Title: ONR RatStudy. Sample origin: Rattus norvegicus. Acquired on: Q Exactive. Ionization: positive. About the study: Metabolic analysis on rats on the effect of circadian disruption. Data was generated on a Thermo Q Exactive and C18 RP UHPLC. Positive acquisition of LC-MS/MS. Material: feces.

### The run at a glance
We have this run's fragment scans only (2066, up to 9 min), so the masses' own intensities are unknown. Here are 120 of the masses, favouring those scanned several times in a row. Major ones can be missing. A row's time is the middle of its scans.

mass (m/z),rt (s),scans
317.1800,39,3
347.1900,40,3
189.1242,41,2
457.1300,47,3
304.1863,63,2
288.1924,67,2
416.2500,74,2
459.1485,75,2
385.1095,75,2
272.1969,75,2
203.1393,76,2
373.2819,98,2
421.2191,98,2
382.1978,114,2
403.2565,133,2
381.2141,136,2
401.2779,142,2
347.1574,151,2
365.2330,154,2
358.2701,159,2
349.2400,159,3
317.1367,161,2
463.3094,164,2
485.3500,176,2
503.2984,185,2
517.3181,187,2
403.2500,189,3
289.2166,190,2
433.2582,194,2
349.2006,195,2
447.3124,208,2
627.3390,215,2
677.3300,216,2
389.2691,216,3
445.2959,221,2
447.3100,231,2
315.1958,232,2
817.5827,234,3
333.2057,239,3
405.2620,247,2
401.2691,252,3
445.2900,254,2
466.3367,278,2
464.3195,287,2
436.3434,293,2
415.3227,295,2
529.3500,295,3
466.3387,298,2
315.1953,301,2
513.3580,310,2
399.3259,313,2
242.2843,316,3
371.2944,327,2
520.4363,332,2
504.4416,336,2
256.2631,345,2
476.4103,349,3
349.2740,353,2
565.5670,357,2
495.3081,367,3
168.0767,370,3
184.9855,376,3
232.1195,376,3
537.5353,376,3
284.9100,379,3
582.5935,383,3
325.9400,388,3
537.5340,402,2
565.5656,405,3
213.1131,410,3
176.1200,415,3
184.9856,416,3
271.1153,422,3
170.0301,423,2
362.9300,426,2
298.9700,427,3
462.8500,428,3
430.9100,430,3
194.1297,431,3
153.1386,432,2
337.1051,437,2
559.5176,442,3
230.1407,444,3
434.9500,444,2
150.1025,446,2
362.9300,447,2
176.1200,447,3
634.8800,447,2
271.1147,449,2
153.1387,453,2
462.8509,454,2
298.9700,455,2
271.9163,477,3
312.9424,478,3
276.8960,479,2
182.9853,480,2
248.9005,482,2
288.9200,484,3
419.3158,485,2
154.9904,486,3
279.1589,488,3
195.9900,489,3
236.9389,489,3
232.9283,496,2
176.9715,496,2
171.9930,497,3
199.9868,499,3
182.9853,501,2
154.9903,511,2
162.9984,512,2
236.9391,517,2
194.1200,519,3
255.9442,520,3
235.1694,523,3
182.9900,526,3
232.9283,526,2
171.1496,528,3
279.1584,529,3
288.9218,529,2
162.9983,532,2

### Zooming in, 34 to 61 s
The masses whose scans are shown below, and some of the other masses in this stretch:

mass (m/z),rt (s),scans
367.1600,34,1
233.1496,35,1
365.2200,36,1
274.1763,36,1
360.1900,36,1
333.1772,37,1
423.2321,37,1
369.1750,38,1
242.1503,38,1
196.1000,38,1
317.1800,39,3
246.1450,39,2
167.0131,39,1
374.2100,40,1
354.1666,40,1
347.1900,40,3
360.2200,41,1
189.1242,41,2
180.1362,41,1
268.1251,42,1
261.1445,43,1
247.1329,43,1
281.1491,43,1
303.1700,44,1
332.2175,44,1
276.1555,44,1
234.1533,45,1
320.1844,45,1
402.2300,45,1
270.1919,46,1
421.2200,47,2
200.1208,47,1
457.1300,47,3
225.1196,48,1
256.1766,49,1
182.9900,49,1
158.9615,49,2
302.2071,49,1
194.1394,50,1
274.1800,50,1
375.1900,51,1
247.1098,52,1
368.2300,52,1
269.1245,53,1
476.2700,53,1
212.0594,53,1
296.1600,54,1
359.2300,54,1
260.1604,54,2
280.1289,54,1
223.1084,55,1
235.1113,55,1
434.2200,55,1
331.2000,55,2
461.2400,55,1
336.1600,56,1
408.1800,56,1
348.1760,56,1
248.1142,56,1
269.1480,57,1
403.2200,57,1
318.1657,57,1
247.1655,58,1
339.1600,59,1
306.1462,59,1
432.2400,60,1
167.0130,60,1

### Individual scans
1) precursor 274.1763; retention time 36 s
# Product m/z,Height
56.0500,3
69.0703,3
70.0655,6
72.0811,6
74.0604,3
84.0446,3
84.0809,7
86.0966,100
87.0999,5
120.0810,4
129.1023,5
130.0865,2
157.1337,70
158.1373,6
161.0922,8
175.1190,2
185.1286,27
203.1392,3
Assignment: C12H24N3O4+; most likely C12H23N3O4 as [M+H]+. No structure assigned. Likely class: Polypeptides.
Peak formulas, by exact mass:
- 70.0655 C4H8N+
- 72.0811 C4H10N+
- 84.0809 C5H10N+
- 86.0966 C5H12N+
- 129.1023 C6H13N2O+
- 157.1337 C8H17N2O+
- 161.0922 C6H13N2O3+
- 185.1286 C9H17N2O2+ loss of C3H7NO2
Structure candidates for C12H23N3O4 [M+H]+, most likely first:
- Ile-Ala-Ala, CCC(C)C(N)C(=O)NC(C)C(=O)NC(C)C(=O)O 0.15
- Leu-Ala-Ala, CC(C)CC(N)C(=O)NC(C)C(=O)NC(C)C(=O)O 0.11
- something else 0.74

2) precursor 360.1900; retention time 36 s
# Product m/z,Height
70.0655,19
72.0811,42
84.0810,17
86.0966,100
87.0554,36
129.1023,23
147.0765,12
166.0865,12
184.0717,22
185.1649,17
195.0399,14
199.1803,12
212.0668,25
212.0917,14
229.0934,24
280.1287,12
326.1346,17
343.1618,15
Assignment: C14H26N5O6+; most likely C14H25N5O6 as [M+H]+. No structure assigned. Likely class: Polypeptides.
Peak formulas, by exact mass:
- 70.0655 C4H8N+
- 72.0811 C4H10N+
- 84.0810 C5H10N+
- 86.0966 C5H12N+
- 87.0554 C3H7N2O+
- 129.1023 C6H13N2O+
- 147.0765 C5H11N2O3+
- 166.0865 C9H12NO2+
- 184.0717 C7H10N3O3+
- 185.1649 C10H21N2O+
- 195.0399 C8H7N2O4+
- 199.1803 C11H23N2O+
- 212.0668 C8H10N3O4+
- 212.0917 C10H14NO4+
- 229.0934 C8H13N4O4+
- 280.1287 C13H18N3O4+
- 343.1618 C14H23N4O6+ loss of NH3
Structure candidates for C14H25N5O6 [M+H]+, most likely first:
- Asn-Asn-Ile, CCC(C)C(NC(=O)C(CC(N)=O)NC(=O)C(N)CC(N)=O)C(=O)O 0.23
- Asn-Asn-Leu, CC(C)CC(NC(=O)C(CC(N)=O)NC(=O)C(N)CC(N)=O)C(=O)O 0.08
- something else 0.69

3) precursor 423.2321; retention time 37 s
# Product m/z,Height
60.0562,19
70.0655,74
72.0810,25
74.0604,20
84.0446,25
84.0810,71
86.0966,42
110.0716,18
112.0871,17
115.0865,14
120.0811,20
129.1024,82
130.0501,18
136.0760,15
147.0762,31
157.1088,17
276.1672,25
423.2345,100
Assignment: C19H31N6O5+; most likely C19H30N6O5 as [M+H]+. No structure assigned. Likely class: Polypeptides.
Peak formulas, by exact mass:
- 70.0655 C4H8N+
- 72.0810 C4H10N+
- 74.0604 C3H8NO+
- 84.0446 C4H6NO+
- 84.0810 C5H10N+
- 86.0966 C5H12N+
- 110.0716 C5H8N3+
- 112.0871 C5H10N3+
- 115.0865 C5H11N2O+
- 120.0811 C8H10N+
- 129.1024 C6H13N2O+
- 130.0501 C5H8NO3+
- 136.0760 C8H10NO+
- 147.0762 C5H11N2O3+
- 157.1088 C6H13N4O+
- 276.1672 C10H22N5O4+
- 423.2345 precursor

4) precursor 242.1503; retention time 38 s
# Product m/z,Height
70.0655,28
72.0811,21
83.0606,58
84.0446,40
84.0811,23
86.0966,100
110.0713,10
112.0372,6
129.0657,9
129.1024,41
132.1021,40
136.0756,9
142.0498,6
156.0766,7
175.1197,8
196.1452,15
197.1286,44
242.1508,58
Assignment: Ion formula C11H20N3O3+; adduct and structure open. Likely class: Carboxylic acids and derivatives.
Peak formulas, by exact mass:
- 70.0655 C4H8N+
- 72.0811 C4H10N+
- 83.0606 C4H7N2+
- 84.0446 C4H6NO+
- 84.0811 C5H10N+
- 86.0966 C5H12N+
- 110.0713 C5H8N3+
- 129.0657 C5H9N2O2+
- 129.1024 C6H13N2O+
- 132.1021 C6H14NO2+
- 136.0756 C8H10NO+
- 142.0498 C6H8NO3+
- 156.0766 C6H10N3O2+ loss of C5H10O
- 196.1452 C10H18N3O+ loss of CH2O2
- 197.1286 C10H17N2O2+ loss of CH3NO
- 242.1508 precursor
Structure candidates, most likely first:
- Gln-Leu, CC(C)CC(NC(=O)C(N)CCC(N)=O)C(=O)O as [M+H-H2O]+ 0.08
- CC(C)CC1NC(=O)C(CCC(N)=O)NC1=O as [M+H]+ 0.06
- Gln-Ile, CCC(C)C(NC(=O)C(N)CCC(N)=O)C(=O)O as [M+H-H2O]+ 0.03
- something else 0.83

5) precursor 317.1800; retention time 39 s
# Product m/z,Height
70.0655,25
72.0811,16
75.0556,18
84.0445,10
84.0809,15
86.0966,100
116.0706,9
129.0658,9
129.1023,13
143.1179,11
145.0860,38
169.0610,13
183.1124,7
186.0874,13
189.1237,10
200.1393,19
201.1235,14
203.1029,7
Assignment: C13H25N4O5+; most likely C13H24N4O5 as [M+H]+. No structure assigned.
Peak formulas, by exact mass:
- 70.0655 C4H8N+
- 72.0811 C4H10N+
- 75.0556 C2H7N2O+
- 84.0445 C4H6NO+
- 84.0809 C5H10N+
- 86.0966 C5H12N+
- 116.0706 C5H10NO2+
- 129.0658 C5H9N2O2+
- 129.1023 C6H13N2O+
- 143.1179 C7H15N2O+
- 145.0860 C7H13O3+
- 169.0610 C7H9N2O3+
- 183.1124 C9H15N2O2+
- 186.0874 C7H12N3O3+
- 189.1237 C8H17N2O3+
- 200.1393 C9H18N3O2+
- 201.1235 C9H17N2O3+
- 203.1029 C8H15N2O4+

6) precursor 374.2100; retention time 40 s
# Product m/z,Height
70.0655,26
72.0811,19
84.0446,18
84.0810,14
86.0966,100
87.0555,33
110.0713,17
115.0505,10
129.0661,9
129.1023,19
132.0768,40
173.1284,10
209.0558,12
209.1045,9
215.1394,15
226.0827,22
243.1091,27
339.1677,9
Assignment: Low-mass fragments fit 87.0555 C3H7N2O+, 86.0966 C5H12N+, 84.0810 C5H10N+, 84.0446 C4H6NO+, 72.0811 C4H10N+, 70.0655 C4H8N+. Ranked ion formulas (unconfirmed): C17H32N3O4S+ 0.10.

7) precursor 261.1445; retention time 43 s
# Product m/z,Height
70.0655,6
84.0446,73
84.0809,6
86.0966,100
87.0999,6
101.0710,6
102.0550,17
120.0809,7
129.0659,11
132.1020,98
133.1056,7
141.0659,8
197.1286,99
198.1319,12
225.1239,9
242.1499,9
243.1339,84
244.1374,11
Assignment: C11H21N2O5+; most likely C11H20N2O5 as [M+H]+. No structure assigned. Likely class: Carboxylic acids and derivatives.
Peak formulas, by exact mass:
- 70.0655 C4H8N+
- 84.0446 C4H6NO+
- 84.0809 C5H10N+
- 86.0966 C5H12N+
- 101.0710 C4H9N2O+
- 102.0550 C4H8NO2+
- 120.0809 C8H10N+
- 129.0659 C5H9N2O2+
- 132.1020 C6H14NO2+
- 141.0659 C6H9N2O2+
- 197.1286 C10H17N2O2+ loss of CH2O2 + H2O
- 225.1239 C11H17N2O3+ loss of 2 H2O
- 243.1339 C11H19N2O4+ loss of H2O
Structure candidates for C11H20N2O5 [M+H]+, most likely first:
- glutamylisoleucine, CCC(C)C(NC(=O)C(N)CCC(=O)O)C(=O)O 0.43
- Glu-Leu, CC(C)CC(NC(=O)C(N)CCC(=O)O)C(=O)O 0.03
- gamma-Glu-Ile, CCC(C)C(NC(=O)CCC(N)C(=O)O)C(=O)O 0.03
- something else 0.51

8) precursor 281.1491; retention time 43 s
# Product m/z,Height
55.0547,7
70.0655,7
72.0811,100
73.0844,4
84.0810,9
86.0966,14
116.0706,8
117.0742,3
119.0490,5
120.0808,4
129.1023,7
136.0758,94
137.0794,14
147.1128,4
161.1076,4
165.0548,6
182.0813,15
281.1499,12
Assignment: [M+H]+ of C14H20N2O4; a weak lead is Val-Tyr, CC(C)C(N)C(=O)NC(Cc1ccc(O)cc1)C(=O)O or something close to it. Likely class: Carboxylic acids and derivatives.
Peak formulas, by exact mass:
- 55.0547 C4H7+
- 70.0655 C4H8N+
- 72.0811 C4H10N+
- 84.0810 C5H10N+
- 86.0966 C5H12N+
- 116.0706 C5H10NO2+
- 119.0490 C8H7O+
- 120.0808 C8H10N+
- 129.1023 C6H13N2O+
- 136.0758 C8H10NO+
- 165.0548 C9H9O3+
- 182.0813 C9H12NO3+ loss of C5H9NO
- 281.1499 precursor
Structure candidates for C14H20N2O4 [M+H]+, most likely first:
- Val-Tyr, CC(C)C(N)C(=O)NC(Cc1ccc(O)cc1)C(=O)O 0.22
- Tyrosyl-Valine, CC(C)C(NC(=O)C(N)Cc1ccc(O)cc1)C(=O)O 0.05
- something else 0.73

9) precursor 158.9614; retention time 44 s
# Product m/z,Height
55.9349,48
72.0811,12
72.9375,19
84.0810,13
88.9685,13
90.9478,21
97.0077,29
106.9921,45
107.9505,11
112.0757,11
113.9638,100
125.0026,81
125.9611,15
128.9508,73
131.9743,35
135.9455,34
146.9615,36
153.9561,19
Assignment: Likely salt cluster ion.

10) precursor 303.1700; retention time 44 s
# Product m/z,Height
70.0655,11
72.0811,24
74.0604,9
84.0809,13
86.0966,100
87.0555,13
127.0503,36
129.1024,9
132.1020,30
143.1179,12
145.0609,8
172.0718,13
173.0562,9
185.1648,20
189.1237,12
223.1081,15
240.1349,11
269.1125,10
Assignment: Ranked ion formulas (unconfirmed): C17H23N2O3+ 0.88. The first would be C17H22N2O3 as [M+H]+. If C17H23N2O3+: fragment formulas: 223.1081 C11H15N2O3+, 189.1237 C8H17N2O3+, 145.0609 C5H9N2O3+, 143.1179 C7H15N2O+, 132.1020 C6H14NO2+, 129.1024 C6H13N2O+, 127.0503 C5H7N2O2+, 87.0555 C3H7N2O+, 86.0966 C5H12N+, 84.0809 C5H10N+, 74.0604 C3H8NO+, 72.0811 C4H10N+, 70.0655 C4H8N+.

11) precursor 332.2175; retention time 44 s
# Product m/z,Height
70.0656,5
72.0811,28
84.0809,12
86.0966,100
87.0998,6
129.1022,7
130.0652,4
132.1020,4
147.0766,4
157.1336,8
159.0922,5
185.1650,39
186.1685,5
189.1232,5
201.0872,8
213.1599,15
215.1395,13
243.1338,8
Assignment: C15H30N3O5+; most likely C15H29N3O5 as [M+H]+. No structure assigned.
Peak formulas, by exact mass:
- 70.0656 C4H8N+
- 72.0811 C4H10N+
- 84.0809 C5H10N+
- 86.0966 C5H12N+
- 129.1022 C6H13N2O+
- 130.0652 C9H8N+
- 147.0766 C5H11N2O3+
- 157.1336 C8H17N2O+
- 159.0922 C10H11N2+
- 185.1650 C10H21N2O+
- 189.1232 C8H17N2O3+
- 201.0872 C8H13N2O4+
- 213.1599 C11H21N2O2+
- 215.1395 C10H19N2O3+
- 243.1338 C11H19N2O4+ loss of C4H11NO

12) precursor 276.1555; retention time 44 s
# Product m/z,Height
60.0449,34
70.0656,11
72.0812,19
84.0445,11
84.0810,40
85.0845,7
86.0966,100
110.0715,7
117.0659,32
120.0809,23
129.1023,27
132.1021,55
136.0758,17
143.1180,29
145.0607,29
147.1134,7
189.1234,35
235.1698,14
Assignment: C11H22N3O5+; most likely C11H21N3O5 as [M+H]+. No structure assigned. Likely class: Carboxylic acids and derivatives.
Peak formulas, by exact mass:
- 60.0449 C2H6NO+
- 70.0656 C4H8N+
- 72.0812 C4H10N+
- 84.0445 C4H6NO+
- 84.0810 C5H10N+
- 86.0966 C5H12N+
- 110.0715 C5H8N3+
- 117.0659 C4H9N2O2+
- 120.0809 C8H10N+
- 129.1023 C6H13N2O+
- 132.1021 C6H14NO2+
- 136.0758 C8H10NO+
- 143.1180 C7H15N2O+
- 145.0607 C5H9N2O3+
- 147.1134 C6H15N2O2+
- 189.1234 C8H17N2O3+ loss of C3H5NO2
Structure candidates for C11H21N3O5 [M+H]+, most likely first:
- Ser-Gly-Leu, CC(C)CC(NC(=O)CNC(=O)C(N)CO)C(=O)O 0.45
- Ser-Gly-Ile, CCC(C)C(NC(=O)CNC(=O)C(N)CO)C(=O)O 0.05
- something else 0.50

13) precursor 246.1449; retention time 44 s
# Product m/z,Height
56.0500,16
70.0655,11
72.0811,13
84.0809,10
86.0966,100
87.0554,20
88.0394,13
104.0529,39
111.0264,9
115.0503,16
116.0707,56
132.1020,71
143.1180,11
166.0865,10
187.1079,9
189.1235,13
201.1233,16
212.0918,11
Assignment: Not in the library, but it fragments like aspartylleucine (CC(C)CC(NC(=O)C(N)CC(=O)O)C(=O)O) offset by -0.9840 = +HN -O. So [M+H]+ of C10H19N3O4. Suggests O replaced by NH (such as acid to amide). The scaffold is a hypothesis.
Peak formulas, by exact mass:
- 56.0500 C3H6N+
- 70.0655 C4H8N+
- 72.0811 C4H10N+
- 84.0809 C5H10N+
- 86.0966 C5H12N+
- 87.0554 C3H7N2O+
- 88.0394 C3H6NO2+
- 115.0503 C4H7N2O2+
- 116.0707 C5H10NO2+
- 132.1020 C6H14NO2+
- 143.1180 C7H15N2O+
- 166.0865 C9H12NO2+
- 187.1079 C8H15N2O3+ loss of C2H5NO
- 189.1235 C8H17N2O3+ loss of C2H3NO
- 201.1233 C9H17N2O3+ loss of CH3NO

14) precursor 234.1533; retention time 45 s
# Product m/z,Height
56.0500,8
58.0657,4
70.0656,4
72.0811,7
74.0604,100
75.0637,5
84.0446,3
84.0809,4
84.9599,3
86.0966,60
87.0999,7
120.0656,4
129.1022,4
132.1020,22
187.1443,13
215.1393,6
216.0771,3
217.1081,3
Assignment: [M+H]+ of C10H20N2O4; a weak lead is Ile-Thr, CCC(C)C(N)C(=O)NC(C(=O)O)C(C)O or something close to it. Likely class: Carboxylic acids and derivatives. What was isolated is the M+1 isotope of that ion.

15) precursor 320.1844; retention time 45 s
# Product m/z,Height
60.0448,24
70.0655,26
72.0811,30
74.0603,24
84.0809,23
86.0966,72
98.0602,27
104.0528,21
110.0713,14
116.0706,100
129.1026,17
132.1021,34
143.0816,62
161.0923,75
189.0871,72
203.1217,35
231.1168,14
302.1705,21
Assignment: Low-mass fragments fit 143.0816 C6H11N2O2+, 129.1026 C6H13N2O+, 116.0706 C5H10NO2+, 86.0966 C5H12N+, 84.0809 C5H10N+, 74.0603 C3H8NO+, 72.0811 C4H10N+, 70.0655 C4H8N+, 60.0448 C2H6NO+.

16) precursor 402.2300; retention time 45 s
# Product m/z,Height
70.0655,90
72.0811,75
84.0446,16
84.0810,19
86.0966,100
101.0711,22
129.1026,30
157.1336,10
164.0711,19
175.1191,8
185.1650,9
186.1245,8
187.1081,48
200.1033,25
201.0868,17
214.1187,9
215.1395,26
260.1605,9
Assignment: Low-mass fragments fit 129.1026 C6H13N2O+, 101.0711 C4H9N2O+, 86.0966 C5H12N+, 84.0810 C5H10N+, 84.0446 C4H6NO+, 72.0811 C4H10N+, 70.0655 C4H8N+.

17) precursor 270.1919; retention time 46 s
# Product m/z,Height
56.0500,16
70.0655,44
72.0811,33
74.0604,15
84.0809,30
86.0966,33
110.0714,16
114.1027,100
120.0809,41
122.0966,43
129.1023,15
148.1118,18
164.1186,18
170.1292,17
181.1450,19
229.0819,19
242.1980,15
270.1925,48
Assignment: C12H24N5O2+; most likely C12H23N5O2 as [M+H]+. No structure assigned. A better scan would help confirm this.
Peak formulas, by exact mass:
- 56.0500 C3H6N+
- 70.0655 C4H8N+
- 72.0811 C4H10N+
- 74.0604 C3H8NO+
- 84.0809 C5H10N+
- 86.0966 C5H12N+
- 110.0714 C5H8N3+
- 114.1027 C5H12N3+
- 120.0809 C8H10N+
- 122.0966 C8H12N+
- 129.1023 C6H13N2O+
- 148.1118 C10H14N+
- 164.1186 C9H14N3+
- 170.1292 C8H16N3O+
- 181.1450 C9H17N4+ loss of C3H7NO2
- 242.1980 C11H24N5O+ loss of CO
- 270.1925 precursor
Structure candidates for C12H23N5O2 [M+H]+, most likely first:
- cyclo(L-Leu-Arg), CC(C)CC1NC(=O)C(CCCNC(=N)N)NC1=O 0.14
- CCC(C)C1NC(=O)C(CCCNC(=N)N)NC1=O (in silico) 0.05
- something else 0.81

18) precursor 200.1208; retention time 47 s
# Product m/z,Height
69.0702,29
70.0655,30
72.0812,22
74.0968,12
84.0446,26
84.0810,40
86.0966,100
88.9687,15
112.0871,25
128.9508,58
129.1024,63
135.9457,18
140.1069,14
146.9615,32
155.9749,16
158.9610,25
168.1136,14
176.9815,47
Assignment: Low-mass fragments fit 86.0966 C5H12N+, 84.0810 C5H10N+, 74.0968 C4H12N+, 72.0812 C4H10N+, 70.0655 C4H8N+, 69.0702 C5H9+.

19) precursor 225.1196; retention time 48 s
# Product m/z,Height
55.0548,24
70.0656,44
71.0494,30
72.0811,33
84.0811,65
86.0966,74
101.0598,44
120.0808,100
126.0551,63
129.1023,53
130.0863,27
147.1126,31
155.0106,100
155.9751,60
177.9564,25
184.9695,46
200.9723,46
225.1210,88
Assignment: C9H18N2NaO3+; most likely C9H18N2O3 as [M+Na]+. No structure assigned. Another ion of the same compound would help confirm this.
Peak formulas, by exact mass:
- 55.0548 C4H7+
- 70.0656 C4H8N+
- 71.0494 C4H7O+
- 72.0811 C4H10N+
- 84.0811 C5H10N+
- 86.0966 C5H12N+
- 101.0598 C5H9O2+
- 120.0808 C8H10N+
- 126.0551 C6H8NO2+
- 129.1023 C6H13N2O+ loss of C3H5NaO2
- 130.0863 C6H12NO2+ loss of C3H6NNaO
- 147.1126 C6H15N2O2+ loss of C3H3NaO
- 225.1210 precursor

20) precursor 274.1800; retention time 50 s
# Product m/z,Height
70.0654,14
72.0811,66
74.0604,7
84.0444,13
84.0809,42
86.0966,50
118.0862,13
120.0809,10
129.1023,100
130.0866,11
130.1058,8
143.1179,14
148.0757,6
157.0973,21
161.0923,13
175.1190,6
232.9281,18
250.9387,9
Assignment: Low-mass fragments fit 130.0866 C6H12NO2+, 120.0809 C8H10N+, 118.0862 C5H12NO2+, 86.0966 C5H12N+, 84.0809 C5H10N+, 84.0444 C4H6NO+, 74.0604 C3H8NO+, 72.0811 C4H10N+, 70.0654 C4H8N+.

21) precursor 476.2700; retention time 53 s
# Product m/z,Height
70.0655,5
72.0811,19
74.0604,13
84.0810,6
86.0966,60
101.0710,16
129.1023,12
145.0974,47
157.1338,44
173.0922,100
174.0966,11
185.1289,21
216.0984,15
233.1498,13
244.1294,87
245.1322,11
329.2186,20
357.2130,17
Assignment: C20H38N5O8+; most likely C20H37N5O8 as [M+H]+. No structure assigned.
Peak formulas, by exact mass:
- 70.0655 C4H8N+
- 72.0811 C4H10N+
- 74.0604 C3H8NO+
- 84.0810 C5H10N+
- 86.0966 C5H12N+
- 101.0710 C4H9N2O+
- 129.1023 C6H13N2O+
- 145.0974 C6H13N2O2+
- 157.1338 C8H17N2O+
- 173.0922 C7H13N2O3+
- 185.1289 C9H17N2O2+
- 216.0984 C8H14N3O4+
- 233.1498 C10H21N2O4+
- 244.1294 C10H18N3O4+
- 329.2186 C15H29N4O4+
- 357.2130 C16H29N4O5+

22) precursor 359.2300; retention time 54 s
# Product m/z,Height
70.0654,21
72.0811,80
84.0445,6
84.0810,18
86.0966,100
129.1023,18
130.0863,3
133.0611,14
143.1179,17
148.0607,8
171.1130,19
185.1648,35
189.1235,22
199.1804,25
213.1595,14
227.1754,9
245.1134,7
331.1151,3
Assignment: C16H31N4O5+; most likely C16H30N4O5 as [M+H]+. No structure assigned. Likely class: Polypeptides.
Peak formulas, by exact mass:
- 70.0654 C4H8N+
- 72.0811 C4H10N+
- 84.0445 C4H6NO+
- 84.0810 C5H10N+
- 86.0966 C5H12N+
- 129.1023 C6H13N2O+
- 133.0611 C4H9N2O3+
- 143.1179 C7H15N2O+
- 148.0607 C5H10NO4+
- 171.1130 C8H15N2O2+
- 185.1648 C10H21N2O+
- 189.1235 C8H17N2O3+
- 199.1804 C11H23N2O+
- 213.1595 C11H21N2O2+
- 227.1754 C12H23N2O2+
- 245.1134 C10H17N2O5+

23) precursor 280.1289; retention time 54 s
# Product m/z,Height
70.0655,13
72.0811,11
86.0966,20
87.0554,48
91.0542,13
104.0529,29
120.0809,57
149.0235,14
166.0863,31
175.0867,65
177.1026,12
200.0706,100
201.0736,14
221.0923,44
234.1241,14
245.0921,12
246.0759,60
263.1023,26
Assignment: [M+H]+ of asparaginyl-phenylalanine (C13H17N3O4); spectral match. NC(=O)CC(N)C(=O)NC(Cc1ccccc1)C(=O)O. Compound class: Organic acids and derivatives / Carboxylic acids and derivatives.
Peak formulas, by exact mass:
- 70.0655 C4H8N+
- 72.0811 C4H10N+
- 86.0966 C5H12N+
- 87.0554 C3H7N2O+
- 91.0542 C7H7+ benzyl/tropylium
- 120.0809 C8H10N+ phenylalanine immonium
- 149.0235 C8H5O3+
- 166.0863 C9H12NO2+
- 175.0867 C10H11N2O+
- 177.1026 C10H13N2O+
- 200.0706 C12H10NO2+
- 221.0923 C11H13N2O3+ loss of C2H5NO
- 234.1241 C12H16N3O2+ loss of CH2O2
- 245.0921 C13H13N2O3+ loss of H2O + NH3
- 263.1023 C13H15N2O4+ loss of NH3

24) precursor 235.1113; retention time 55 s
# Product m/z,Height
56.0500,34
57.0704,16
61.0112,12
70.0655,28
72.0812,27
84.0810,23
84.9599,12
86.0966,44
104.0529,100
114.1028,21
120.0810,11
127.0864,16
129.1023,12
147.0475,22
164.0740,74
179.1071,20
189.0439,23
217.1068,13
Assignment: C9H19N2O3S+; most likely C9H18N2O3S as [M+H]+. No structure assigned. Likely class: Carboxylic acids and derivatives.
Peak formulas, by exact mass:
- 56.0500 C3H6N+
- 57.0704 C4H9+
- 61.0112 C2H5S+
- 70.0655 C4H8N+
- 72.0812 C4H10N+
- 84.0810 C5H10N+
- 86.0966 C5H12N+
- 104.0529 C4H10NS+
- 120.0810 C8H10N+
- 127.0864 C6H11N2O+
- 129.1023 C6H13N2O+
- 147.0475 C6H11O2S+ loss of C3H8N2O
- 164.0740 C6H14NO2S+ loss of C3H5NO

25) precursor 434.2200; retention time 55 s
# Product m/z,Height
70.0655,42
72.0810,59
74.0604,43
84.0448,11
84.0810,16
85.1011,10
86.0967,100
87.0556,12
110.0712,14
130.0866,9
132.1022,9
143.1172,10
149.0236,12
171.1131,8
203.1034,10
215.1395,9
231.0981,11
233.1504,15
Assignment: Low-mass fragments fit 132.1022 C6H14NO2+, 130.0866 C6H12NO2+, 87.0556 C3H7N2O+, 86.0967 C5H12N+, 85.1011 C6H13+, 84.0810 C5H10N+, 84.0448 C4H6NO+, 74.0604 C3H8NO+, 72.0810 C4H10N+, 70.0655 C4H8N+.

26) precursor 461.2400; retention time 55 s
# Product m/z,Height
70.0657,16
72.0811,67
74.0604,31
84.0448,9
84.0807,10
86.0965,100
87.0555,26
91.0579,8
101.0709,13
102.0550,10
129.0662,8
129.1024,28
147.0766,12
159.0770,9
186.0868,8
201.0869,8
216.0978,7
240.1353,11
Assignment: Low-mass fragments fit 147.0766 C5H11N2O3+, 102.0550 C4H8NO2+, 101.0709 C4H9N2O+, 87.0555 C3H7N2O+, 86.0965 C5H12N+, 84.0807 C5H10N+, 84.0448 C4H6NO+, 74.0604 C3H8NO+, 72.0811 C4H10N+, 70.0657 C4H8N+. Ranked ion formulas (unconfirmed): C23H33N4O6+ 0.10.

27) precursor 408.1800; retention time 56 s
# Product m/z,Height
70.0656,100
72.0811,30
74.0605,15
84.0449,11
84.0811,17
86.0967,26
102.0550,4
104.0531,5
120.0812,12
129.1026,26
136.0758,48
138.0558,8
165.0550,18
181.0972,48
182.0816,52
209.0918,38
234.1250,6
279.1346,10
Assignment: [M+H]+ of C19H25N3O7; a weak lead is Glu-Pro-Tyr, NC(CCC(=O)O)C(=O)N1CCCC1C(=O)NC(Cc1ccc(O)cc1)C(=O)O or something close to it.
Peak formulas, by exact mass:
- 70.0656 C4H8N+
- 72.0811 C4H10N+
- 74.0605 C3H8NO+
- 84.0449 C4H6NO+
- 84.0811 C5H10N+
- 86.0967 C5H12N+
- 102.0550 C4H8NO2+
- 120.0812 C8H10N+
- 129.1026 C6H13N2O+
- 136.0758 C8H10NO+
- 138.0558 C7H8NO2+
- 165.0550 C9H9O3+
- 181.0972 C9H13N2O2+
- 182.0816 C9H12NO3+
- 209.0918 C10H13N2O3+
- 279.1346 C14H19N2O4+

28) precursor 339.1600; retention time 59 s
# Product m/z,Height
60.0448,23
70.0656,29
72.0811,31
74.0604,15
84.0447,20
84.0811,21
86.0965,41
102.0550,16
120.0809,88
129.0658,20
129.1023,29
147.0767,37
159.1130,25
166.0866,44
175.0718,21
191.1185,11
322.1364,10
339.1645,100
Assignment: Low-mass fragments fit 129.0658 C5H9N2O2+, 120.0809 C8H10N+, 102.0550 C4H8NO2+, 86.0965 C5H12N+, 84.0811 C5H10N+, 84.0447 C4H6NO+, 74.0604 C3H8NO+, 72.0811 C4H10N+, 70.0656 C4H8N+, 60.0448 C2H6NO+. Ranked ion formulas (unconfirmed): C13H27N2O6S+ 0.18; C14H23N6O2S+ 0.13.

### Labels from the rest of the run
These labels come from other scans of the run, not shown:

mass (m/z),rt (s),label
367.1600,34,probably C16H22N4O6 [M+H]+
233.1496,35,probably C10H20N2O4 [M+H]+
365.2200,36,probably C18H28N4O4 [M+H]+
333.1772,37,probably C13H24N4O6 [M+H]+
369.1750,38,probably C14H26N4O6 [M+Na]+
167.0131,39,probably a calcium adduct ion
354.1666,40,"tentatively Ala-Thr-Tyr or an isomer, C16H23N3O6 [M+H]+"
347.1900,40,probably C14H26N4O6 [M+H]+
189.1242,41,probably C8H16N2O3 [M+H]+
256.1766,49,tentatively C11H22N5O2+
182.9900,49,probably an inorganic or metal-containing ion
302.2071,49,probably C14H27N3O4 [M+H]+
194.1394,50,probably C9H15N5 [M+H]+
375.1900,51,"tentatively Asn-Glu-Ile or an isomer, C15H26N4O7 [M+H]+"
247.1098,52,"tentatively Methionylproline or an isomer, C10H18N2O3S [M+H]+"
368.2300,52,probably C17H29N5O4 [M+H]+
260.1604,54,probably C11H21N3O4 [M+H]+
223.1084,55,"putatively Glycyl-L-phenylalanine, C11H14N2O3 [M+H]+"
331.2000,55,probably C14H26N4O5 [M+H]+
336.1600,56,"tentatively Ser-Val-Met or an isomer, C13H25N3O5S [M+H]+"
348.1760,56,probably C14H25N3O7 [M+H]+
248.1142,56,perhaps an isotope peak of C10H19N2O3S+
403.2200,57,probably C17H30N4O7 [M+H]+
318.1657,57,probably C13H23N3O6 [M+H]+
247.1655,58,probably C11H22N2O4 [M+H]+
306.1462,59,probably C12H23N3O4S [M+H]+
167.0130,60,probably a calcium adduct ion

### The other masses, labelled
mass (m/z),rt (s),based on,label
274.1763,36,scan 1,probably C12H23N3O4 [M+H]+
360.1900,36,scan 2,probably C14H25N5O6 [M+H]+
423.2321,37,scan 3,probably C19H30N6O5 [M+H]+
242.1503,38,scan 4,C11H20N3O3+
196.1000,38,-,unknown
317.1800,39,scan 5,probably C13H24N4O5 [M+H]+
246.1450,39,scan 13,probably C10H19N3O4 [M+H]+
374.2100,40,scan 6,unknown
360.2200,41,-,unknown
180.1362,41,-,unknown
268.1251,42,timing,probably [M+Na]+ of the molecule that gives 246.1450 (C10H19N3O4)
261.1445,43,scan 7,probably C11H20N2O5 [M+H]+
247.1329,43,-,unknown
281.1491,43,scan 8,"tentatively Val-Tyr or an isomer, C14H20N2O4 [M+H]+"
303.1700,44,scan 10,unknown
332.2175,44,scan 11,probably C15H29N3O5 [M+H]+
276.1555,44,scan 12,probably C11H21N3O5 [M+H]+
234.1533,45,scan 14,perhaps an isotope peak of C10H21N2O4+
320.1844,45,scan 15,unknown
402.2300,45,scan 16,unknown
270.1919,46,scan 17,probably C12H23N5O2 [M+H]+
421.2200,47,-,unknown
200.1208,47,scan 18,unknown
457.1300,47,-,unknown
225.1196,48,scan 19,probably C9H18N2O3 [M+Na]+
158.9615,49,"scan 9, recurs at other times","probably a salt cluster ion (perhaps background, or a peak's tail)"
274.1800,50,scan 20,unknown
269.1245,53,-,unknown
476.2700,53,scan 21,probably C20H37N5O8 [M+H]+
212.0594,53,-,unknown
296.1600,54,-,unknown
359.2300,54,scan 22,probably C16H30N4O5 [M+H]+
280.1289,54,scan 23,"putatively asparaginyl-phenylalanine, C13H17N3O4 [M+H]+"
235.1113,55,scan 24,probably C9H18N2O3S [M+H]+
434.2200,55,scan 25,unknown
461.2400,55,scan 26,unknown
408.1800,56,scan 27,"tentatively Glu-Pro-Tyr or an isomer, C19H25N3O7 [M+H]+"
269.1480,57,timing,probably [M+Na]+ of the molecule that gives 247.1655 (C11H22N2O4)
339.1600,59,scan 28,unknown
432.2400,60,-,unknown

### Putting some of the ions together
- At 39 s, 2 masses probably come from one molecule, C10H19N3O4: 246.1450 [M+H]+ and 268.1251 [M+Na]+.
- At 58 s, 2 masses probably come from one molecule, C11H22N2O4: 247.1655 [M+H]+ and 269.1480 [M+Na]+.